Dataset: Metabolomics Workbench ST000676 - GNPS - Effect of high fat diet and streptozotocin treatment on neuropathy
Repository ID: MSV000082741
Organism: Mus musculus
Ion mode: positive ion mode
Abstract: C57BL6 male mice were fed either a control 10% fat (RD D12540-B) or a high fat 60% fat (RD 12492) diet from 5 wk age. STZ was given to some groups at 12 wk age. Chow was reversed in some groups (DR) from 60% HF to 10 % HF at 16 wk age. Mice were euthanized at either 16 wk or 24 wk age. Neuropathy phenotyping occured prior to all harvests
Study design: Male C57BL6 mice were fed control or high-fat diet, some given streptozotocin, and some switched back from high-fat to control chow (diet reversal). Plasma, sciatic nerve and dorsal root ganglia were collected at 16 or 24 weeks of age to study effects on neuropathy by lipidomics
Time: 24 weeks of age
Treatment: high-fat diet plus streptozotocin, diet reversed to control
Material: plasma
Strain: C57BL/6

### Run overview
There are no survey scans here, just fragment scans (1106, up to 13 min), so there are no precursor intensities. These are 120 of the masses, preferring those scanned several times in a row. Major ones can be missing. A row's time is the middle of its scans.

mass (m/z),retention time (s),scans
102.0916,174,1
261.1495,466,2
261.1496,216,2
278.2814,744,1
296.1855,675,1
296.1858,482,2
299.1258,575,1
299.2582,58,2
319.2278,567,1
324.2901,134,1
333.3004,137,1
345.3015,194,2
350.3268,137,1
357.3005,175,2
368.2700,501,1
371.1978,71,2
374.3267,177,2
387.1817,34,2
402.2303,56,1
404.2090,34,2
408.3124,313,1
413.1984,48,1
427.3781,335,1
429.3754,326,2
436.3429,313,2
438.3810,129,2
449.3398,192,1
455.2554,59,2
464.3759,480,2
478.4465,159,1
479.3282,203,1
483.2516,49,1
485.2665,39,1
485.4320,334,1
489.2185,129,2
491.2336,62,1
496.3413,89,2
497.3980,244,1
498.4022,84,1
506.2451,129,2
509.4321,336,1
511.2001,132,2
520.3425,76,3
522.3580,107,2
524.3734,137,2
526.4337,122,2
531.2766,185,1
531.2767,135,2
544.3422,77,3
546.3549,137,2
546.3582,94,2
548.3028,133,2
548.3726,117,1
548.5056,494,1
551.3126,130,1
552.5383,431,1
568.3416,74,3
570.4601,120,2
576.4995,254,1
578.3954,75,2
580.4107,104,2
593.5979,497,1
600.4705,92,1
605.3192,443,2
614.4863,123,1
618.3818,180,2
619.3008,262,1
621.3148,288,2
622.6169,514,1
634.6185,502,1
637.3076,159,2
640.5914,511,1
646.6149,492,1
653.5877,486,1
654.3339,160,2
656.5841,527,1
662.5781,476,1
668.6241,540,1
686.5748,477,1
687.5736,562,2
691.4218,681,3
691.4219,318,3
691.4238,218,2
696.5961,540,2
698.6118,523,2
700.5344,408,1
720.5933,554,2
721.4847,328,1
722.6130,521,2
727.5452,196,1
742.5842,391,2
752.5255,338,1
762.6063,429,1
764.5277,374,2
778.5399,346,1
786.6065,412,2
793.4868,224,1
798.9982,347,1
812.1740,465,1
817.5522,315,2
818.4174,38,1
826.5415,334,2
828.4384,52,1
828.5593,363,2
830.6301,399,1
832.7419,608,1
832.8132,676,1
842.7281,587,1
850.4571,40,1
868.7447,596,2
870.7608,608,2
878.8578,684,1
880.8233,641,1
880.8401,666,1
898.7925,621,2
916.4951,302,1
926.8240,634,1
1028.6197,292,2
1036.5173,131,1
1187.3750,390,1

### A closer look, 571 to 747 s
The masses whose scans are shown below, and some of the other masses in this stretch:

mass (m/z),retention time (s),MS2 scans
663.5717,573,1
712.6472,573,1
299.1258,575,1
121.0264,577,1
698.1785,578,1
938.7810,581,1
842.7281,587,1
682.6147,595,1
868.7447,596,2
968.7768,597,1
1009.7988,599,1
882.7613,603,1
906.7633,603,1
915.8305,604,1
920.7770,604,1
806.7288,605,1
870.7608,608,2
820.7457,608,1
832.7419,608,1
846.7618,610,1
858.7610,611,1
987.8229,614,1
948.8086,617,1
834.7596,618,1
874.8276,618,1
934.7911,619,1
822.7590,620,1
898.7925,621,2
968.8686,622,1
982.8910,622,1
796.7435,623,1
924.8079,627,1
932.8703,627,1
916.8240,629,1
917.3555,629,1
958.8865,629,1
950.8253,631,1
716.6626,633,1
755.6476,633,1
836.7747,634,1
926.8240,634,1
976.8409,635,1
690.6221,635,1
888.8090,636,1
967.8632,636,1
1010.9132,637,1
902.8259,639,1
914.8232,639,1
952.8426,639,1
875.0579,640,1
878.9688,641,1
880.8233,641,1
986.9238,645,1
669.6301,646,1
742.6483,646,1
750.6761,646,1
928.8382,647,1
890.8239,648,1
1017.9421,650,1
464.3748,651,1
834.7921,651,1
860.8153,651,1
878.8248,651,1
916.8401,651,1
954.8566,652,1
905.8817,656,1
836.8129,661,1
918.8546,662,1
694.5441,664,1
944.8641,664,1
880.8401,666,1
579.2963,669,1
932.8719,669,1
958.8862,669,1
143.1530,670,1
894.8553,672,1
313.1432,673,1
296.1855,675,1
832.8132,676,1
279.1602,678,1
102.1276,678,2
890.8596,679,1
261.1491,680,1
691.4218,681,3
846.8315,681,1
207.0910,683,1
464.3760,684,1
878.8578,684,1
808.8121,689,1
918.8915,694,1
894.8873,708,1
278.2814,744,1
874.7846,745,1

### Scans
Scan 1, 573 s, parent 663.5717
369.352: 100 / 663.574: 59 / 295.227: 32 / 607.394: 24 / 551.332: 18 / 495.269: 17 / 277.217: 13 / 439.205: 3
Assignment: Ion C45H75O3+, likely [M+H]+ of C45H74O3; structure open. Estimated probability 0.96. Class: Steroids and steroid derivatives.
Peak assignments:
  663.574 = C45H75O3+ (precursor)
  369.352 = C27H45+
  295.227 = C18H31O3+
  277.217 = C18H29O2+
Ranked candidates for C45H74O3 [M+H]+:
  CCCCCc1oc(CCCCCCC(=O)OC2CCC3(C)C(=CCC4C3CCC3(C)C(C(C)CCCC(C)C)CCC43)C2)c(C)c1C: 0.14
  not listed: 0.86

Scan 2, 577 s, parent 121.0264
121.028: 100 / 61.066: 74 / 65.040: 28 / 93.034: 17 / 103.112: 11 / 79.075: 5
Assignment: By mass alone: 65.040 C5H5+. No formula scored well. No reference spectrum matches.

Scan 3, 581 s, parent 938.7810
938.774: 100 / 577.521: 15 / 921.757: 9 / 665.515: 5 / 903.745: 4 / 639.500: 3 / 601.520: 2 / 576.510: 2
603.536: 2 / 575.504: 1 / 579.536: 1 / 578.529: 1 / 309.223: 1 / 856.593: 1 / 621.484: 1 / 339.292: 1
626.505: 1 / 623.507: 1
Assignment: Ion formula probably C59H104NO7+. A better scan would help confirm this. Estimated probability 0.55.
Peak assignments:
  938.774 = C59H104NO7+ (precursor)
  921.757 = C59H101O7+ (NH3 lost)
  903.745 = C59H99O6+ (H2O + NH3 lost)
  665.515 = C43H69O5+
  639.500 = C41H67O5+
  621.484 = C41H65O4+
  603.536 = C39H71O4+
  601.520 = C39H69O4+
  578.529 = C40H68NO+
  575.504 = C37H67O4+
  309.223 = C22H29O+

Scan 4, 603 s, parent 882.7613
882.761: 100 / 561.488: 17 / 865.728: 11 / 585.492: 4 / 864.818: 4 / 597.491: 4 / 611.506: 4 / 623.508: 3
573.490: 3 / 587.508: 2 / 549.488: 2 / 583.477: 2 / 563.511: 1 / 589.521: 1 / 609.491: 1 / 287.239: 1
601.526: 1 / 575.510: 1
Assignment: Lipid: TG 53:6 (C56H96O6, [M+NH4]+).
Peak assignments:
  882.761 = C56H100NO6+ (precursor)
  865.728 = C56H97O6+ (NH3 lost)
  611.506 = C40H67O4+
  609.491 = C40H65O4+
  597.491 = C39H65O4+
  585.492 = C38H65O4+
  573.490 = C37H65O4+
  561.488 = C36H65O4+
  549.488 = C35H65O4+
  287.239 = C20H31O+

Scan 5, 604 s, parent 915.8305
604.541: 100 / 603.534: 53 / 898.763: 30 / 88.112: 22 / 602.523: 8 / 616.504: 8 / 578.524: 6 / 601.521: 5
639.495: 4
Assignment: Ion formula probably C58H108NO6+. What was isolated is the M+1 isotope of that ion. Estimated probability 0.75.

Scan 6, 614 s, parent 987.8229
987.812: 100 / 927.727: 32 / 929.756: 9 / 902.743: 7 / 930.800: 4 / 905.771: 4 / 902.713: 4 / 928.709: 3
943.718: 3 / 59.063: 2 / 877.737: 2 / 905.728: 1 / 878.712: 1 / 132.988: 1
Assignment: Tentatively the lipid PS O-50:2 (C56H108NO9P, [M+NH4]+). A better scan would help confirm this. Estimated probability 0.63.
Peak assignments:
  987.812 = C56H112N2O9P+ (precursor)
  929.756 = C54H106O9P+ (C2H6N2 lost)
  902.713 = C51H101NO9P+ (C5H11N lost)

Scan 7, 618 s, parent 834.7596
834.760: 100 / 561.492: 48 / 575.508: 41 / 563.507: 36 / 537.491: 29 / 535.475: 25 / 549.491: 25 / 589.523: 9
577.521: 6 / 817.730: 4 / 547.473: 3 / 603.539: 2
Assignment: Ion formula C52H100NO6+; adduct and structure open. Estimated probability 1.00. Class: Glycerolipids.
Peak assignments:
  834.760 = C52H100NO6+ (precursor)
  817.730 = C52H97O6+ (NH3 lost)
  589.523 = C38H69O4+
  577.521 = C37H69O4+
  563.507 = C36H67O4+
  561.492 = C36H65O4+
  549.491 = C35H65O4+
  547.473 = C35H63O4+
  537.491 = C34H65O4+
  535.475 = C34H63O4+

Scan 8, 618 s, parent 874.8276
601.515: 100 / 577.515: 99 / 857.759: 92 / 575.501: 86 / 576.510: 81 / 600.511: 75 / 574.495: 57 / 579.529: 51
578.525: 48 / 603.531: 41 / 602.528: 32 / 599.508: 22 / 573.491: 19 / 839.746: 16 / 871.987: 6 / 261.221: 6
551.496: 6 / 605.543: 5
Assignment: Ion formula probably C56H108NO5+. Estimated probability 0.59.
Peak assignments:
  603.531 = C39H71O4+
  579.529 = C37H71O4+
  577.515 = C37H69O4+
  575.501 = C37H67O4+
  261.221 = C18H29O+

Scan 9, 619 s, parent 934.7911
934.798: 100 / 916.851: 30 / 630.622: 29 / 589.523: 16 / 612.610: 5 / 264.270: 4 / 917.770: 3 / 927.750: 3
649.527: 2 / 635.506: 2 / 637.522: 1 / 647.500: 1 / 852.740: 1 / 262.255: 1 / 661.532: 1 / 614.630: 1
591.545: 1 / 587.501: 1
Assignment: Formula only (level 4): ion C60H104NO6+; adduct uncertain.
Peak assignments:
  852.740 = C55H98NO5+ (C5H6O lost)
  647.500 = C43H67O4+
  637.522 = C42H69O4+
  635.506 = C42H67O4+
  630.622 = C42H80NO2+
  612.610 = C42H78NO+
  264.270 = C18H34N+

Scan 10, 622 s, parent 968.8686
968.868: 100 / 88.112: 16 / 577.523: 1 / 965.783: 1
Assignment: Ion formula probably C62H114NO6+. Estimated probability 0.68.

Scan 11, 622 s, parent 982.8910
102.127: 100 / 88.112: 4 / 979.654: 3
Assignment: Ion formula C63H116NO6+; adduct and structure open. A better scan would help confirm this. Estimated probability 0.90.

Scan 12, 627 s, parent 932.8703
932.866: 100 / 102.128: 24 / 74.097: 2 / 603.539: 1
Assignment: Ion formula probably C59H114NO6+. A better scan would help confirm this. Estimated probability 0.78.
Peak assignments:
  932.866 = C59H114NO6+ (precursor)
  603.539 = C39H71O4+

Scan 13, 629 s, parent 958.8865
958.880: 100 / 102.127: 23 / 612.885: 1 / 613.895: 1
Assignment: Ion formula C61H116NO6+; adduct and structure open. A better scan would help confirm this. Estimated probability 0.98.

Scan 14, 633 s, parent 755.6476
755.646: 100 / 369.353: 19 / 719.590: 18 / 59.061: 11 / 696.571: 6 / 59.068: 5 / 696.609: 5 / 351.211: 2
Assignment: Losses from the precursor: C3H9N to 696.571. By mass alone: 59.061 C2H7N2+. No formula scored well. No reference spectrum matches.

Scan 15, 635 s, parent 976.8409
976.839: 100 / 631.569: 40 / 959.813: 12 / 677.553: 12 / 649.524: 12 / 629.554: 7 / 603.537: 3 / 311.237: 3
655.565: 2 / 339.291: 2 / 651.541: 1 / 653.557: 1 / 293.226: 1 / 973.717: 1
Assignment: Lipid: TG 60:8 (C63H106O6, [M+NH4]+).
Peak assignments:
  976.839 = C63H110NO6+ (precursor)
  677.553 = C45H73O4+
  655.565 = C43H75O4+
  649.524 = C43H69O4+
  631.569 = C41H75O4+
  629.554 = C41H73O4+
  603.537 = C39H71O4+
  339.291 = C21H39O3+
  311.237 = C22H31O+

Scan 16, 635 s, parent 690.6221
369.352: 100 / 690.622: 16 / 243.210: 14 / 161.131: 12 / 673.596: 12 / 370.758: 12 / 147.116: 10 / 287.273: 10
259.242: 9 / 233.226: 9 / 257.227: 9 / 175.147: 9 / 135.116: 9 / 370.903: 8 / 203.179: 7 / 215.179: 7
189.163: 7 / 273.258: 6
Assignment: Lipid: CE 20:4 (C47H76O2, [M+NH4]+).
Peak assignments:
  690.622 = C47H80NO2+ (precursor)
  673.596 = C47H77O2+ (NH3 lost)
  369.352 = C27H45+
  287.273 = C21H35+
  273.258 = C20H33+
  259.242 = C19H31+
  257.227 = C19H29+
  243.210 = C18H27+
  233.226 = C17H29+
  215.179 = C16H23+
  203.179 = C15H23+
  189.163 = C14H21+
  175.147 = C13H19+
  161.131 = C12H17+
  147.116 = C11H15+
  135.116 = C10H15+

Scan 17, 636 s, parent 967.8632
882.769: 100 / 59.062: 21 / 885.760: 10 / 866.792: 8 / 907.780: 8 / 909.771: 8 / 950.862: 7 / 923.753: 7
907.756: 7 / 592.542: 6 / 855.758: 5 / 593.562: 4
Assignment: Ion formula probably C62H112NO6+. What was isolated is the M+1 isotope of that ion. Estimated probability 0.53.

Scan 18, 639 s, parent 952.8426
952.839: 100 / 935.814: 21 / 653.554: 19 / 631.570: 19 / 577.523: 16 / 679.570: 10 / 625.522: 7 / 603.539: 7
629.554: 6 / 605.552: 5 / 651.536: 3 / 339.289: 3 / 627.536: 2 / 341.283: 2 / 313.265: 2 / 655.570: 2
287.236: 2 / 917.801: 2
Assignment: Ion formula C61H110NO6+; adduct and structure open. Estimated probability 0.95. Class: Glycerolipids. A better scan would help confirm this.
Peak assignments:
  952.839 = C61H110NO6+ (precursor)
  917.801 = C61H105O5+ (H2O + NH3 lost)
  679.570 = C45H75O4+
  655.570 = C43H75O4+
  653.554 = C43H73O4+
  651.536 = C43H71O4+
  631.570 = C41H75O4+
  629.554 = C41H73O4+
  627.536 = C41H71O4+
  625.522 = C41H69O4+
  605.552 = C39H73O4+
  603.539 = C39H71O4+
  341.283 = C24H37O+
  339.289 = C21H39O3+
  287.236 = C20H31O+

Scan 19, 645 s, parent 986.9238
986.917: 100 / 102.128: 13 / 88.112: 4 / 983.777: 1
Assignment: Ion formula probably C63H120NO6+. A better scan would help confirm this. Estimated probability 0.66.

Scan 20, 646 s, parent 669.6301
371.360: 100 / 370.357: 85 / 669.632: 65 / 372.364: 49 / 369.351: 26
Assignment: Formula candidates: C44H81N2O2+ 0.14. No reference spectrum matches.

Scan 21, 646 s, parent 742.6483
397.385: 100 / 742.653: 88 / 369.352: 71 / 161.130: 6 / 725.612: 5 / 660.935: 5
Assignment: Tentatively SE 29:1/22:6, CCC=CCC=CCC=CCC=CCC=CCC=CCCC(=O)OC1CCC2(C)C(=CCC3C2CCC2(C)C(C(C)CCC(CC)C(C)C)CCC32)C1 or a related isomer (C51H80O2, [M+NH4]+). Estimated probability 0.70.
Peak assignments:
  742.653 = C51H84NO2+ (precursor)
  397.385 = C29H49+
  369.352 = C27H45+

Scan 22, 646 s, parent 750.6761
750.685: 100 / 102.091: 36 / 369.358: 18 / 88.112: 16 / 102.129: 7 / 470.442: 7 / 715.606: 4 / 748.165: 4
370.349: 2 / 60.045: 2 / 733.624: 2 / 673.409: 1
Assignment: By mass alone: 102.129 C6H16N+, 88.112 C5H14N+, 60.045 C2H6NO+. No formula scored well. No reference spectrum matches.

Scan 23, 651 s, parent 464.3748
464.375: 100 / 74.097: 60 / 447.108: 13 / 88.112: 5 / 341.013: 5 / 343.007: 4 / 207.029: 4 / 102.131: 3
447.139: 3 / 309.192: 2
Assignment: Ion formula probably C28H50NO4+. A better scan would help confirm this. Estimated probability 0.76.
Peak assignments:
  464.375 = C28H50NO4+ (precursor)
  88.112 = C5H14N+
  74.097 = C4H12N+

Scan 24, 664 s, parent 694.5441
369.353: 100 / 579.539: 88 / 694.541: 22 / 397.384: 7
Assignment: Ion C37H77NO8P+, likely [M+NH4]+ of C37H73O8P; structure open. A better scan would help confirm this. Estimated probability 0.73.
Peak assignments:
  694.541 = C37H77NO8P+ (precursor)
  369.353 = C27H45+

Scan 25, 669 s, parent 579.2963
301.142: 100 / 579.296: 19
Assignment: Ion formula C32H44NaO8+; adduct and structure open. A better scan would help confirm this. Estimated probability 0.97.

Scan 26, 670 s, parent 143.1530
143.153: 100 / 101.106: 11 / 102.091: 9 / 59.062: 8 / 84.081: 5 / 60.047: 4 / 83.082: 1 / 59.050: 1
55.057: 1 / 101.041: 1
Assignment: Ion C8H19N2+, likely [M+H]+ of C8H18N2; structure open.

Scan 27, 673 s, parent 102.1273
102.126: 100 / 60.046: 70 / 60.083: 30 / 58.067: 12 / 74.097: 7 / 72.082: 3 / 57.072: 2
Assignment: Ion formula probably C6H16N+. Possibly formed in the source.

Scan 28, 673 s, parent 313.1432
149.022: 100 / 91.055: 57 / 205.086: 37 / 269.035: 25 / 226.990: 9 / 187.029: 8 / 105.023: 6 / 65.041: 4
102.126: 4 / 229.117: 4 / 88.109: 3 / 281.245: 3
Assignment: [M+H]+ of C19H20O4; probably Benzyl butyl phthalate, CCCCOC(=O)c1ccccc1C(=O)OCc1ccccc1 or a near isomer. A better scan would help confirm this. Estimated probability 0.78.
Peak assignments:
  205.086 = C12H13O3+ (C7H8O lost)
  149.022 = C8H5O3+ (C11H16O lost)
  91.055 = C7H7+

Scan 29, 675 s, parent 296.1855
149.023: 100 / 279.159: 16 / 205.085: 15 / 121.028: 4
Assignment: [M+NH4]+ of C16H22O4; probably Dibutyl phthalate, CCCCOC(=O)c1ccccc1C(=O)OCCCC or a near isomer. Estimated probability 0.90.
Peak assignments:
  279.159 = C16H23O4+ (NH3 lost)
  149.023 = C8H5O3+
Ranked candidates for C16H22O4 [M+NH4]+:
  Dibutyl phthalate, CCCCOC(=O)c1ccccc1C(=O)OCCCC: 0.45
  Diisobutyl phthalate, CC(C)COC(=O)c1ccccc1C(=O)OCC(C)C: 0.03
  not listed: 0.52

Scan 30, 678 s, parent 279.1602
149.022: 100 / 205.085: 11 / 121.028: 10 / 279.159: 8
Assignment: Appears at about the same time as scan 29, and together they fit one molecule, C16H22O4, as [M+NH4]+ there and [M+H]+ here. The ion is then C16H23O4+.
Peak assignments:
  279.159 = C16H23O4+ (precursor)
  205.085 = C12H13O3+ (C4H10O lost)
  149.022 = C8H5O3+ (C8H18O lost)
  121.028 = C7H5O2+ (C9H18O2 lost)

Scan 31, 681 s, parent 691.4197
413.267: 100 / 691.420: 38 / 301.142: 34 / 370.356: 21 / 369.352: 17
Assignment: Ion formula probably C40H60NaO8+. Estimated probability 0.68.
Peak assignments:
  691.420 = C40H60NaO8+ (precursor)
  369.352 = C27H45+

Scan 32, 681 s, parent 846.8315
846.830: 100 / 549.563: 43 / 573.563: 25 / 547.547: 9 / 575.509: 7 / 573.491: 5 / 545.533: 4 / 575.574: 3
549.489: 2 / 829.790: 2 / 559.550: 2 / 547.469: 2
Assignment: Ion formula probably C55H108NO4+. Estimated probability 0.54.
Peak assignments:
  846.830 = C55H108NO4+ (precursor)
  575.574 = C39H75O2+
  573.563 = C39H73O2+
  549.563 = C37H73O2+
  549.489 = C35H65O4+
  547.547 = C37H71O2+
Ranked candidates for C55H104O4 [M+NH4]+:
  CCCCCC=CCC=CCCCCCCCC(=O)OCCCCCCCCCCCCCCCCCCCCCCCCCCCCCCCCCCCCC(=O)O: 0.21
  not listed: 0.79

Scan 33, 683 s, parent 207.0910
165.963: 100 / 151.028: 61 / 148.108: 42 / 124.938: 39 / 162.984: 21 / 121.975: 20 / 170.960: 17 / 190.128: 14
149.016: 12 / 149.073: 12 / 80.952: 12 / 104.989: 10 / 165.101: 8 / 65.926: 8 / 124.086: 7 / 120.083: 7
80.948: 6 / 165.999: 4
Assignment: Reads as inorganic or metal-containing ion. A better scan would help confirm this. Estimated probability 0.75.

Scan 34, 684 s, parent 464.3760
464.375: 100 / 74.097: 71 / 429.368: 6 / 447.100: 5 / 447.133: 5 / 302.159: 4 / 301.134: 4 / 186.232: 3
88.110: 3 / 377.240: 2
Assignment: Ion formula probably C28H50NO4+. A better scan would help confirm this. Estimated probability 0.73.
Peak assignments:
  464.375 = C28H50NO4+ (precursor)
  74.097 = C4H12N+

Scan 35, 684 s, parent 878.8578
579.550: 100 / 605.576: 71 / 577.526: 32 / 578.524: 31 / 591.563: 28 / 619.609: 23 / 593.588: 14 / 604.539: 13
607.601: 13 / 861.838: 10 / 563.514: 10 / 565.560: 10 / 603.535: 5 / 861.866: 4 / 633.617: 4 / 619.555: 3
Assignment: Ion formula C56H112NO5+; adduct and structure open. A better scan would help confirm this.

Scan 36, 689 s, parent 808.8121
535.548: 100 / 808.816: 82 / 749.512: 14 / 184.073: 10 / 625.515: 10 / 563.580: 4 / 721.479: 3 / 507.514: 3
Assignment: Ion C52H106NO4+, likely [M+NH4]+ of C52H102O4; structure open. Estimated probability 0.79. Class: Fatty Acyls.
Peak assignments:
  808.816 = C52H106NO4+ (precursor)
  535.548 = C36H71O2+
Ranked candidates for C52H102O4 [M+NH4]+:
  2-hexadecanoyloxyicosyl hexadecanoate, CCCCCCCCCCCCCCCCCCC(COC(=O)CCCCCCCCCCCCCCC)OC(=O)CCCCCCCCCCCCCCC: 0.14
  CCCCCCCCCCCCCCCCCCOC(=O)CCCCCCCCCCC(CCCCCC)OC(=O)CCCCCCCCCCCCCCC (in silico): 0.03
  not listed: 0.83

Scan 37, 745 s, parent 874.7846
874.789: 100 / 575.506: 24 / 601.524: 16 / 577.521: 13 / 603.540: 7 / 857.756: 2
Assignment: Ion formula C55H104NO6+; adduct and structure open. Estimated probability 1.00. Class: Glycerolipids.
Peak assignments:
  874.789 = C55H104NO6+ (precursor)
  857.756 = C55H101O6+ (NH3 lost)
  577.521 = C37H69O4+
  575.506 = C37H67O4+

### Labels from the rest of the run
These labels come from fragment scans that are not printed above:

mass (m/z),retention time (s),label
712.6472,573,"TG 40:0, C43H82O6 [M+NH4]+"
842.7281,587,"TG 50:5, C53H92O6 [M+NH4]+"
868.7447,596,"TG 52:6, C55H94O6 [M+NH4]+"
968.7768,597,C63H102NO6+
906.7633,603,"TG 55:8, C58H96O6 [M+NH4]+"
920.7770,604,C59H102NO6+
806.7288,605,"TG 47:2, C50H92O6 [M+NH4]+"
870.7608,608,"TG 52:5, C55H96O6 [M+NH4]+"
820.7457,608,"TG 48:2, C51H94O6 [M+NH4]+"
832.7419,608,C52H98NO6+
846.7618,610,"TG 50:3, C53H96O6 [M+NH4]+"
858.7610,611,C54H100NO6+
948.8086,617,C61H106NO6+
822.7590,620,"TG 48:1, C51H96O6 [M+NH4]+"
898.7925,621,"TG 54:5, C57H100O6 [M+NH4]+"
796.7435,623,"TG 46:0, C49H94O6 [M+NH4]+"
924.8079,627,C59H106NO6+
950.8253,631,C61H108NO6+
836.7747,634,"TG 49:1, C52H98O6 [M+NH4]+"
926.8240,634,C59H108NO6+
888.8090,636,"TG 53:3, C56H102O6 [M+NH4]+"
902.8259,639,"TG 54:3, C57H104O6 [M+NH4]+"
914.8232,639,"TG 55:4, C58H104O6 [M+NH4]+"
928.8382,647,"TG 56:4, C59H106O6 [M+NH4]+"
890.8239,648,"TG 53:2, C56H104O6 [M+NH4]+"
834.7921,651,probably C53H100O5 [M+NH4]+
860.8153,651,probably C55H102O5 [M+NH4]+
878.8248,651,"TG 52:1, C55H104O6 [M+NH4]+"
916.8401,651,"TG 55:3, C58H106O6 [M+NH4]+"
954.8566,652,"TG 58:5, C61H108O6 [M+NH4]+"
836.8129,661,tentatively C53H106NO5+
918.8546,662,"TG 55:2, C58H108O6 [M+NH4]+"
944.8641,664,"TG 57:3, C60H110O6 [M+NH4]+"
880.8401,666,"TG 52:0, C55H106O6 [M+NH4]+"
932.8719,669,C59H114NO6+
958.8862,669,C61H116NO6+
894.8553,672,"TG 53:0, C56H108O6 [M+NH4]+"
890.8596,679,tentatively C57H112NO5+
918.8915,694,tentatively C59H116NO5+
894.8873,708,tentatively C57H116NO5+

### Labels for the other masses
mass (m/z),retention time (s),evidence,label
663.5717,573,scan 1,probably C45H74O3 [M+H]+
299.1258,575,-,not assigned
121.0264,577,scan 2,not assigned
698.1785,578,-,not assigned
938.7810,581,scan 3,tentatively C59H104NO7+
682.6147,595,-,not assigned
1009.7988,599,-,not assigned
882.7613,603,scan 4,"TG 53:6, C56H96O6 [M+NH4]+"
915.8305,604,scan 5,perhaps an isotope peak of C58H108NO6+
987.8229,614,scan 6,"tentatively PS O-50:2, C56H108NO9P [M+NH4]+"
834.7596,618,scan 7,C52H100NO6+
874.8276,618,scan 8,tentatively C56H108NO5+
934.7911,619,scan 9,C60H104NO6+
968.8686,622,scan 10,tentatively C62H114NO6+
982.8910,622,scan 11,probably C63H116NO6+
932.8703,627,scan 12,tentatively C59H114NO6+
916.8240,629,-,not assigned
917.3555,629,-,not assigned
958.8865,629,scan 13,probably C61H116NO6+
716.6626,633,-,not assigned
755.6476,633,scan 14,not assigned
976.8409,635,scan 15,"TG 60:8, C63H106O6 [M+NH4]+"
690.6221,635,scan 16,"CE 20:4, C47H76O2 [M+NH4]+"
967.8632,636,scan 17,perhaps an isotope peak of C62H112NO6+
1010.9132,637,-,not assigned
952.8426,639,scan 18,probably C61H110NO6+
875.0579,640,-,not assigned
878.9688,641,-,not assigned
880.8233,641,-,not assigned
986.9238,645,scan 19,tentatively C63H120NO6+
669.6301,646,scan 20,not assigned
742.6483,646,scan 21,"tentatively SE 29:1/22:6 or an isomer, C51H80O2 [M+NH4]+"
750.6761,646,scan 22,not assigned
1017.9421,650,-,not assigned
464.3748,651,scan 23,tentatively C28H50NO4+
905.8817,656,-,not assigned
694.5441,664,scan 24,probably C37H73O8P [M+NH4]+
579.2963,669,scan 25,probably C32H44NaO8+
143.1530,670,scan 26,probably C8H18N2 [M+H]+
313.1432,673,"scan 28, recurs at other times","likely Benzyl butyl phthalate or an isomer, C19H20O4 [M+H]+, usually a lab contaminant (perhaps background, or a peak's tail)"
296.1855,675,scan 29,"likely Dibutyl phthalate or an isomer, C16H22O4 [M+NH4]+, usually a lab contaminant"
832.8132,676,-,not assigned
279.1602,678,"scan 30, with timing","probably [M+H]+ of the molecule that gives 296.1855 (likely Dibutyl phthalate or an isomer), usually a lab contaminant"
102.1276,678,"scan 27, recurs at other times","tentatively C6H16N+ (perhaps background, or a peak's tail)"
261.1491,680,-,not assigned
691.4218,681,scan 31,tentatively C40H60NaO8+
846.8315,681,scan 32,tentatively C55H108NO4+
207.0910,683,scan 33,probably an inorganic or metal-containing ion
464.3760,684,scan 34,tentatively C28H50NO4+
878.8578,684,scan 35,probably C56H112NO5+
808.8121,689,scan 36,probably C52H102O4 [M+NH4]+
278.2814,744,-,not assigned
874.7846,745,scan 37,C55H104NO6+

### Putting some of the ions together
- At 675 s, 2 masses probably come from one molecule, likely Dibutyl phthalate or an isomer (C16H22O4), usually a lab contaminant: 296.1855 [M+NH4]+ and 279.1602 [M+H]+.